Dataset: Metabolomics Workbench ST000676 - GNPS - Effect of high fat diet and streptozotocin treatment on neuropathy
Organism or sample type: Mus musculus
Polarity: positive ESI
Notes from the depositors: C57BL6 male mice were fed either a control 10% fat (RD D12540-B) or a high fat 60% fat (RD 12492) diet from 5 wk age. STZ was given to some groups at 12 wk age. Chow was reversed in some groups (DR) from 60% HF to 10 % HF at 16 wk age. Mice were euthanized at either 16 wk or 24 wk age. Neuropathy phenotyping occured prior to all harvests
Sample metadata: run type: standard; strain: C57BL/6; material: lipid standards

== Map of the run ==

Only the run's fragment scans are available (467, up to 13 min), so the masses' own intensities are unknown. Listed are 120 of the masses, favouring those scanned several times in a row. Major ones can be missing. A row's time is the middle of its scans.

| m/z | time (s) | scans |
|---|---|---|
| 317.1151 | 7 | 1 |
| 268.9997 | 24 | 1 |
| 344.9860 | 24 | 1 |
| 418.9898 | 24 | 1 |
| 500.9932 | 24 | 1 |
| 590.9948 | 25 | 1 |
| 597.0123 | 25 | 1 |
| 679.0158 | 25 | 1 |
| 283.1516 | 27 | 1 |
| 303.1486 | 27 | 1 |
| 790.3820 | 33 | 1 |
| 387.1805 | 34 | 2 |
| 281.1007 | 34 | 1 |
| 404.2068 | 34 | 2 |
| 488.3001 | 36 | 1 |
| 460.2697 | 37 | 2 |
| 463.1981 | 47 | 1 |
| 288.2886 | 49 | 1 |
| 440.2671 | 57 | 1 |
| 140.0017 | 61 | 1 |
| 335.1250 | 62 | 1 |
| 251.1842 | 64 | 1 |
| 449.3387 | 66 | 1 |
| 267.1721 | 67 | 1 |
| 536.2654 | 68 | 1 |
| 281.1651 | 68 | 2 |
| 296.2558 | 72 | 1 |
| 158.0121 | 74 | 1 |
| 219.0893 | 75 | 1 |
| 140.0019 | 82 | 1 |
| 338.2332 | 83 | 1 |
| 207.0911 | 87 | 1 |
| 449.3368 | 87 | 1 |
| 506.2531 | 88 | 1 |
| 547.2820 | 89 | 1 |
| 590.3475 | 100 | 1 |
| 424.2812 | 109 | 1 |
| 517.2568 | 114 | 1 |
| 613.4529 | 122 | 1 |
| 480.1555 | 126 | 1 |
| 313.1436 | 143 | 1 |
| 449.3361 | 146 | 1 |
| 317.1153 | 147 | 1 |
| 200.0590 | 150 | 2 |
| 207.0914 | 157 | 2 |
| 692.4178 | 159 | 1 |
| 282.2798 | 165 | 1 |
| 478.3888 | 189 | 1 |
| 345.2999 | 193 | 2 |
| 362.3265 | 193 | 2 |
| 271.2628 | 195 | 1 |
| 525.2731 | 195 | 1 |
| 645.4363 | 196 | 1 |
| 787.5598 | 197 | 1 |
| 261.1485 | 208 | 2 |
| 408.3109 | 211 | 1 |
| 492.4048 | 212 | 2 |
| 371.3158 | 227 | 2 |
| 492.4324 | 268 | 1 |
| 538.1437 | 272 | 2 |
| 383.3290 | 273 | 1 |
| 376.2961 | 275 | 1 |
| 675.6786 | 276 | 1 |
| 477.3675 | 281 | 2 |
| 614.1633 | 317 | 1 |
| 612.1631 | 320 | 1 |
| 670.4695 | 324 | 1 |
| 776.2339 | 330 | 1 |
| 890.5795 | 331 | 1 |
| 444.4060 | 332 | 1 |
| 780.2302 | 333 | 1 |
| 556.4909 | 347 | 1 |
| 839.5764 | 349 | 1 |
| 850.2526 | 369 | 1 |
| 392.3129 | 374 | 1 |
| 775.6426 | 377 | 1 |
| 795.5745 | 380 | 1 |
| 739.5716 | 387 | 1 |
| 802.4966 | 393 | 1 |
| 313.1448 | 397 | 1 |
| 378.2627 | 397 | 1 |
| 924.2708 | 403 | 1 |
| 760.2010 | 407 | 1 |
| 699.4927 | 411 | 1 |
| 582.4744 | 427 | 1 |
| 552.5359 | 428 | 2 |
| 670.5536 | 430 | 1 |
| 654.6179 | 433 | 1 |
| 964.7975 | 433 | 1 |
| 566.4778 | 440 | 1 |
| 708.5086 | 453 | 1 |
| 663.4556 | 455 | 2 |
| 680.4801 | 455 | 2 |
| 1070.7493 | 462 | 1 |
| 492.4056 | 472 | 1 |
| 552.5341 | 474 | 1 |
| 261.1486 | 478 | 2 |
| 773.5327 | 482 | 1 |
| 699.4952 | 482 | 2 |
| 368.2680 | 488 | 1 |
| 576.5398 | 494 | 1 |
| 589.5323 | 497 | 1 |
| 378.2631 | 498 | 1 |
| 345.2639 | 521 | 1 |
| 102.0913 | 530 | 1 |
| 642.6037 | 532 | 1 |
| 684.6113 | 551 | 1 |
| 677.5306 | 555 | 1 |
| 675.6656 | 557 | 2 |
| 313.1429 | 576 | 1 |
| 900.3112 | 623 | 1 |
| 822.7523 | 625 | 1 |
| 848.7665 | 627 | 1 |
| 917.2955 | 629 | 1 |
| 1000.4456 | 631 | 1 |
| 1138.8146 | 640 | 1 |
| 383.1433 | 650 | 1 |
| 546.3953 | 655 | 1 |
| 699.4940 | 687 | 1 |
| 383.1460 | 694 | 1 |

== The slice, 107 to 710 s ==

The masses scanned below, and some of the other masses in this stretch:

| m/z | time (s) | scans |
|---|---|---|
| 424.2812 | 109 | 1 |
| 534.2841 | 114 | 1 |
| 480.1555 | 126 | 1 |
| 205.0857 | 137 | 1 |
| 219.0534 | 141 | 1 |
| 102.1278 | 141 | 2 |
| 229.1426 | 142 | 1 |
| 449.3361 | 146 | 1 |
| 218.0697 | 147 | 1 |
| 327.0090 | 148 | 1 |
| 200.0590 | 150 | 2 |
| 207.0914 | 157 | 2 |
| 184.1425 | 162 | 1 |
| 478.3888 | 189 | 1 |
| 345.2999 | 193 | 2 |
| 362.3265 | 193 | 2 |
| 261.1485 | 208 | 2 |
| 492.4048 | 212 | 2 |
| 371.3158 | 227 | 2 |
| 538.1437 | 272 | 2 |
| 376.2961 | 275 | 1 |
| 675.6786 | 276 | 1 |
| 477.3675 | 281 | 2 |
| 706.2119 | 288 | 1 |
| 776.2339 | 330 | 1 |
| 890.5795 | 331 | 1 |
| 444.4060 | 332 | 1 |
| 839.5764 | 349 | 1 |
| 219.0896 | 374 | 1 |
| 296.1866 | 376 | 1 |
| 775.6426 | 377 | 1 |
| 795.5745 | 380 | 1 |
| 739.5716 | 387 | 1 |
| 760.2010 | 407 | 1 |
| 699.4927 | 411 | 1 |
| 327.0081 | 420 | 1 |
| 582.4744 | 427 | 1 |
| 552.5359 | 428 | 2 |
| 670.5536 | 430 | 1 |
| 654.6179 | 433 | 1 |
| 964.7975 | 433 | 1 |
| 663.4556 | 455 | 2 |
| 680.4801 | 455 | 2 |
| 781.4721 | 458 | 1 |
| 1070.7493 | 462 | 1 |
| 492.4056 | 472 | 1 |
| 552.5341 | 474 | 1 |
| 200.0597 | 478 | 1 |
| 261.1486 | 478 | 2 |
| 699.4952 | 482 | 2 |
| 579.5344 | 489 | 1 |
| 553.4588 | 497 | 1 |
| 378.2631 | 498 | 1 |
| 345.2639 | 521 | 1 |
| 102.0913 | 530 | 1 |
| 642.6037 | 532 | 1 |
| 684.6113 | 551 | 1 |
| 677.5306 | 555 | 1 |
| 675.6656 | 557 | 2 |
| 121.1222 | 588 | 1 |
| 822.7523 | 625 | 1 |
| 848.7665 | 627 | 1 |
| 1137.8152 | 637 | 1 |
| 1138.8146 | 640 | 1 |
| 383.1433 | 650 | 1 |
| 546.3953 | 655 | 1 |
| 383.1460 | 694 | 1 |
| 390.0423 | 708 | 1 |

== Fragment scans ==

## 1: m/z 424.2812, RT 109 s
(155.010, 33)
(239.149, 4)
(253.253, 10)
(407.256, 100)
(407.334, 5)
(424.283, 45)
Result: Tentative composition C20H43NO6P+. This ion alone may not settle the call.
Peaks: 155.010 C3H8O5P+ | 253.253 C17H33O+ | 407.256 C20H40O6P+ loss of NH3 | 424.283 precursor

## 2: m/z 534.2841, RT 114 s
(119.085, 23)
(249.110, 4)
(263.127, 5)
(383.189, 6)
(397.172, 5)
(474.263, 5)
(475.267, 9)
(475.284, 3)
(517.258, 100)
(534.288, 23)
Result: Precursor loses NH3 to 517.258. By mass alone: 119.085 C9H11+.

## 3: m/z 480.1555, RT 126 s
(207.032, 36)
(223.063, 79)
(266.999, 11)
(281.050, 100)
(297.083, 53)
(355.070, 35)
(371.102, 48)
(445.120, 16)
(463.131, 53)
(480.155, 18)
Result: Precursor loses NH3 to 463.131, H2O + NH3 to 445.120.

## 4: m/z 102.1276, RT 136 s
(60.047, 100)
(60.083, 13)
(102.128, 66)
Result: Tentative composition C6H16N+.

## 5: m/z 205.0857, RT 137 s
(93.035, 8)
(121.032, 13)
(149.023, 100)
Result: [M+H-H2O]+ of C12H14O4; probably Monobutyl phthalate, CCCCOC(=O)c1ccccc1C(=O)O or a near isomer.
Ranked candidates for C12H14O4 [M+H-H2O]+: Monobutyl phthalate, CCCCOC(=O)c1ccccc1C(=O)O 0.39 | other 0.61
Peaks: 149.023 C8H5O3+ loss of C4H8

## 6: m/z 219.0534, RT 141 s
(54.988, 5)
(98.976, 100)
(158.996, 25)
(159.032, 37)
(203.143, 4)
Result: Reads as metal adduct ion.

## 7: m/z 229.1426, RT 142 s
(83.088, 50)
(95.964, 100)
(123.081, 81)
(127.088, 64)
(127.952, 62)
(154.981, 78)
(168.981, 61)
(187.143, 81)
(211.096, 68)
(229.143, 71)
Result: Tentative composition C12H21O4+. This spectrum alone may not be enough to confirm it.

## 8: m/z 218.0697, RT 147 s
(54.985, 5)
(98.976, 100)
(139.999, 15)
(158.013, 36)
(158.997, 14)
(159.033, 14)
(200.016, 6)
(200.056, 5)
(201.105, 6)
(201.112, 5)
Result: Reads as calcium adduct ion (CaC7H16NO4+).

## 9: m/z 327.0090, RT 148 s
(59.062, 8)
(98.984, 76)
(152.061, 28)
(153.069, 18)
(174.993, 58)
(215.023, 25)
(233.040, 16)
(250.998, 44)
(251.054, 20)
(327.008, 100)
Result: Ion C9H19Cl3O4P+, likely [M+H]+ of C9H18Cl3O4P; structure open.

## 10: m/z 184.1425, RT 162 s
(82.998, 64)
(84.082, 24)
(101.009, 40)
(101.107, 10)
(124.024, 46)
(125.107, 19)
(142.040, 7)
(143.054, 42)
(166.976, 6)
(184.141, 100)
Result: By mass alone: 101.107 C5H13N2+.

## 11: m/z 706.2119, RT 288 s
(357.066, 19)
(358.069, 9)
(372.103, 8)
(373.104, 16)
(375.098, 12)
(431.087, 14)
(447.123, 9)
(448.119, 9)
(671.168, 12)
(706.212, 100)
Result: Candidate ion formulas, none certain: C36H36NO14+, score 0.14.

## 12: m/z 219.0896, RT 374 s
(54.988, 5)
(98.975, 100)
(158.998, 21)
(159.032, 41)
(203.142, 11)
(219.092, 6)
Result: Reads as metal adduct ion.

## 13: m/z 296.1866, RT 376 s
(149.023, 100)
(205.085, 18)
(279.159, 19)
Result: [M+NH4]+ of C16H22O4; probably Dibutyl phthalate, CCCCOC(=O)c1ccccc1C(=O)OCCCC or a near isomer.
Ranked candidates for C16H22O4 [M+NH4]+: Dibutyl phthalate, CCCCOC(=O)c1ccccc1C(=O)OCCCC 0.45 | Diisobutyl phthalate, CC(C)COC(=O)c1ccccc1C(=O)OCC(C)C 0.03 | other 0.52
Peaks: 149.023 C8H5O3+ | 279.159 C16H23O4+ loss of NH3

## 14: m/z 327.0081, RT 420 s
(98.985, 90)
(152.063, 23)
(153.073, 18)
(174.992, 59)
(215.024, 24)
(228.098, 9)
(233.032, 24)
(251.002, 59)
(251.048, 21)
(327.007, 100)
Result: Ion C9H19Cl3O4P+, likely [M+H]+ of C9H18Cl3O4P; structure open.

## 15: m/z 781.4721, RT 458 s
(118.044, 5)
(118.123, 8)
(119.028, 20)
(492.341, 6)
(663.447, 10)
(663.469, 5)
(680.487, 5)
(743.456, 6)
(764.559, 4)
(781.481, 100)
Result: By mass alone: 118.123 C6H16NO+.

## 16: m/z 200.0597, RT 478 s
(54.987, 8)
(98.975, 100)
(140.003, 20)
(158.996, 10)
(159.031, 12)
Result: Reads as calcium adduct ion (CaC7H14NO3+).

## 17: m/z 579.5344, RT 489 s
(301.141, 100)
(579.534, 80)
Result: Tentative composition C37H71O4+. This ion alone may not settle the call.

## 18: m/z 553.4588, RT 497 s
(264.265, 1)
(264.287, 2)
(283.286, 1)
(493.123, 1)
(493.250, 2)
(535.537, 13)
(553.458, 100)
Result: The ion is C35H62NaO3+. This ion alone may not settle the call.

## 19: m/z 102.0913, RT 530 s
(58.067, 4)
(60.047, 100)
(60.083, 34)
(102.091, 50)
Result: Tentative composition C5H12NO+.

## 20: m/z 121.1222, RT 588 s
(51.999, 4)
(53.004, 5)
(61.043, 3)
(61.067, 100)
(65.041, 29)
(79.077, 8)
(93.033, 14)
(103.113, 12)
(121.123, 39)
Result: Tentative composition C6H17O2+.

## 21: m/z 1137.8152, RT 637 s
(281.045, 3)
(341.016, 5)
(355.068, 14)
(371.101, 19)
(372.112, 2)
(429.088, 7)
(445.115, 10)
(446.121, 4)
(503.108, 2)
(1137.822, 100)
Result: Reads as siloxane background ion.

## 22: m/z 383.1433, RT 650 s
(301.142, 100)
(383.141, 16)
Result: Candidate ion formulas, none certain: C17H23N2O8+, score 0.30.

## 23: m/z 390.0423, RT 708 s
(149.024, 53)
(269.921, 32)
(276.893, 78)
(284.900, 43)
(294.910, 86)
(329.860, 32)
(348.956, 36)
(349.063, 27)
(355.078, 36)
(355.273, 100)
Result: Unassigned.

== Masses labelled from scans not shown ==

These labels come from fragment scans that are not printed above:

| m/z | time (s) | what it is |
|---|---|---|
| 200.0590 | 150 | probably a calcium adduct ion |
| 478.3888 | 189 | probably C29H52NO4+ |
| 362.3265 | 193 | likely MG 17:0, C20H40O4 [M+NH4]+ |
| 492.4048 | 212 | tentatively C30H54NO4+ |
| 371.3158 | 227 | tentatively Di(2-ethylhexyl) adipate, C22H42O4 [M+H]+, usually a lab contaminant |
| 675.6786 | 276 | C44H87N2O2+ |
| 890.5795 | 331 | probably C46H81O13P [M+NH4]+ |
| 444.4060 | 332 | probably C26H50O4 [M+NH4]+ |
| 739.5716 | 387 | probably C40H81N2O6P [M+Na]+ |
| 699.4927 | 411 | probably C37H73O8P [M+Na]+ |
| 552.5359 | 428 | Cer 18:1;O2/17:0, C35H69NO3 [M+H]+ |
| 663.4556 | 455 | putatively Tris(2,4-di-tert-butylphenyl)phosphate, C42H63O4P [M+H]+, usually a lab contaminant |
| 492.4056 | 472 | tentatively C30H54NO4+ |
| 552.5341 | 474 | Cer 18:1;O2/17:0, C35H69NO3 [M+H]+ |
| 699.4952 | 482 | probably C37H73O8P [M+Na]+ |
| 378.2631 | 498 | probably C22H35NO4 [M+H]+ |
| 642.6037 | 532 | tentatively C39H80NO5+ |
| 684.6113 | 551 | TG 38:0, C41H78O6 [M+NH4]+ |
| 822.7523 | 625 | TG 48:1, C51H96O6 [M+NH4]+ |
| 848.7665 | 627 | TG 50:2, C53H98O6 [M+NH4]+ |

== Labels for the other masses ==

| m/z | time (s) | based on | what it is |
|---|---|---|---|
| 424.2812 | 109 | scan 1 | tentatively C20H43NO6P+ |
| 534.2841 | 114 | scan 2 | unlabelled |
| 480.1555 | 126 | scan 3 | unlabelled |
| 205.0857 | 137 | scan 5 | likely Monobutyl phthalate or an isomer, C12H14O4 [M+H-H2O]+, usually a lab contaminant |
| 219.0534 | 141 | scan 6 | probably a metal adduct ion |
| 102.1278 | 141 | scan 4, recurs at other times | tentatively C6H16N+ (perhaps background, or a peak's tail) |
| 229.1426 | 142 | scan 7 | tentatively C12H21O4+ |
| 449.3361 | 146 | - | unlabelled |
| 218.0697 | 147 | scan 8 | probably a calcium adduct ion |
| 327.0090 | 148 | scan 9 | probably C9H18Cl3O4P [M+H]+ |
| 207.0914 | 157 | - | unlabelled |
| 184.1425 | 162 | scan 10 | unlabelled |
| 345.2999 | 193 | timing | probably [M+H]+ of the molecule that gives 362.3265 (likely MG 17:0) |
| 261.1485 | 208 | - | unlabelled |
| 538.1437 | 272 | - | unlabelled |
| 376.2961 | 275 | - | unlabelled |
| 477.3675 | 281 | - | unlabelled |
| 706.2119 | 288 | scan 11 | unlabelled |
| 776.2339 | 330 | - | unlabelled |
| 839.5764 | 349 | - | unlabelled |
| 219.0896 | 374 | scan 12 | probably a metal adduct ion |
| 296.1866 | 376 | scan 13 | likely Dibutyl phthalate or an isomer, C16H22O4 [M+NH4]+, usually a lab contaminant |
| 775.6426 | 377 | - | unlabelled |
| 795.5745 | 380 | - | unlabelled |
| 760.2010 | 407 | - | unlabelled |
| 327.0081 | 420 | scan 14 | probably C9H18Cl3O4P [M+H]+ |
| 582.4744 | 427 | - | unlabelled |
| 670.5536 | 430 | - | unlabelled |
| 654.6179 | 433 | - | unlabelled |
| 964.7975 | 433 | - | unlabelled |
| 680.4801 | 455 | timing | probably [M+NH4]+ of the molecule that gives 663.4556 (putatively Tris(2,4-di-tert-butylphenyl)phosphate), usually a lab contaminant |
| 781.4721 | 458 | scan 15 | unlabelled |
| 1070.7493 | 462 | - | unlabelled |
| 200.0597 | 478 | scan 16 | probably a calcium adduct ion |
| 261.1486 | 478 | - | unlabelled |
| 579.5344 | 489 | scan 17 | tentatively C37H71O4+ |
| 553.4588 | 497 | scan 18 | probably C35H62NaO3+ |
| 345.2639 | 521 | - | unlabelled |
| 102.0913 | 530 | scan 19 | tentatively C5H12NO+ |
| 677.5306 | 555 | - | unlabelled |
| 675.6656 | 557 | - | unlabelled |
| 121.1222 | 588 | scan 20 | tentatively C6H17O2+ |
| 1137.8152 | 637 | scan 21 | probably a siloxane background ion |
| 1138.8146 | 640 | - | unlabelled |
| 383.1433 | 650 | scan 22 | unlabelled |
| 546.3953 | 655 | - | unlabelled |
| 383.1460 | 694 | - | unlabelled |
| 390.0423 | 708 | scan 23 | unlabelled |

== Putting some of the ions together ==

- At 193 s, 2 masses probably come from one molecule, likely MG 17:0 (C20H40O4): 362.3265 [M+NH4]+ and 345.2999 [M+H]+.
- At 455 s, 2 masses probably come from one molecule, putatively Tris(2,4-di-tert-butylphenyl)phosphate (C42H63O4P), usually a lab contaminant: 663.4556 [M+H]+ and 680.4801 [M+NH4]+.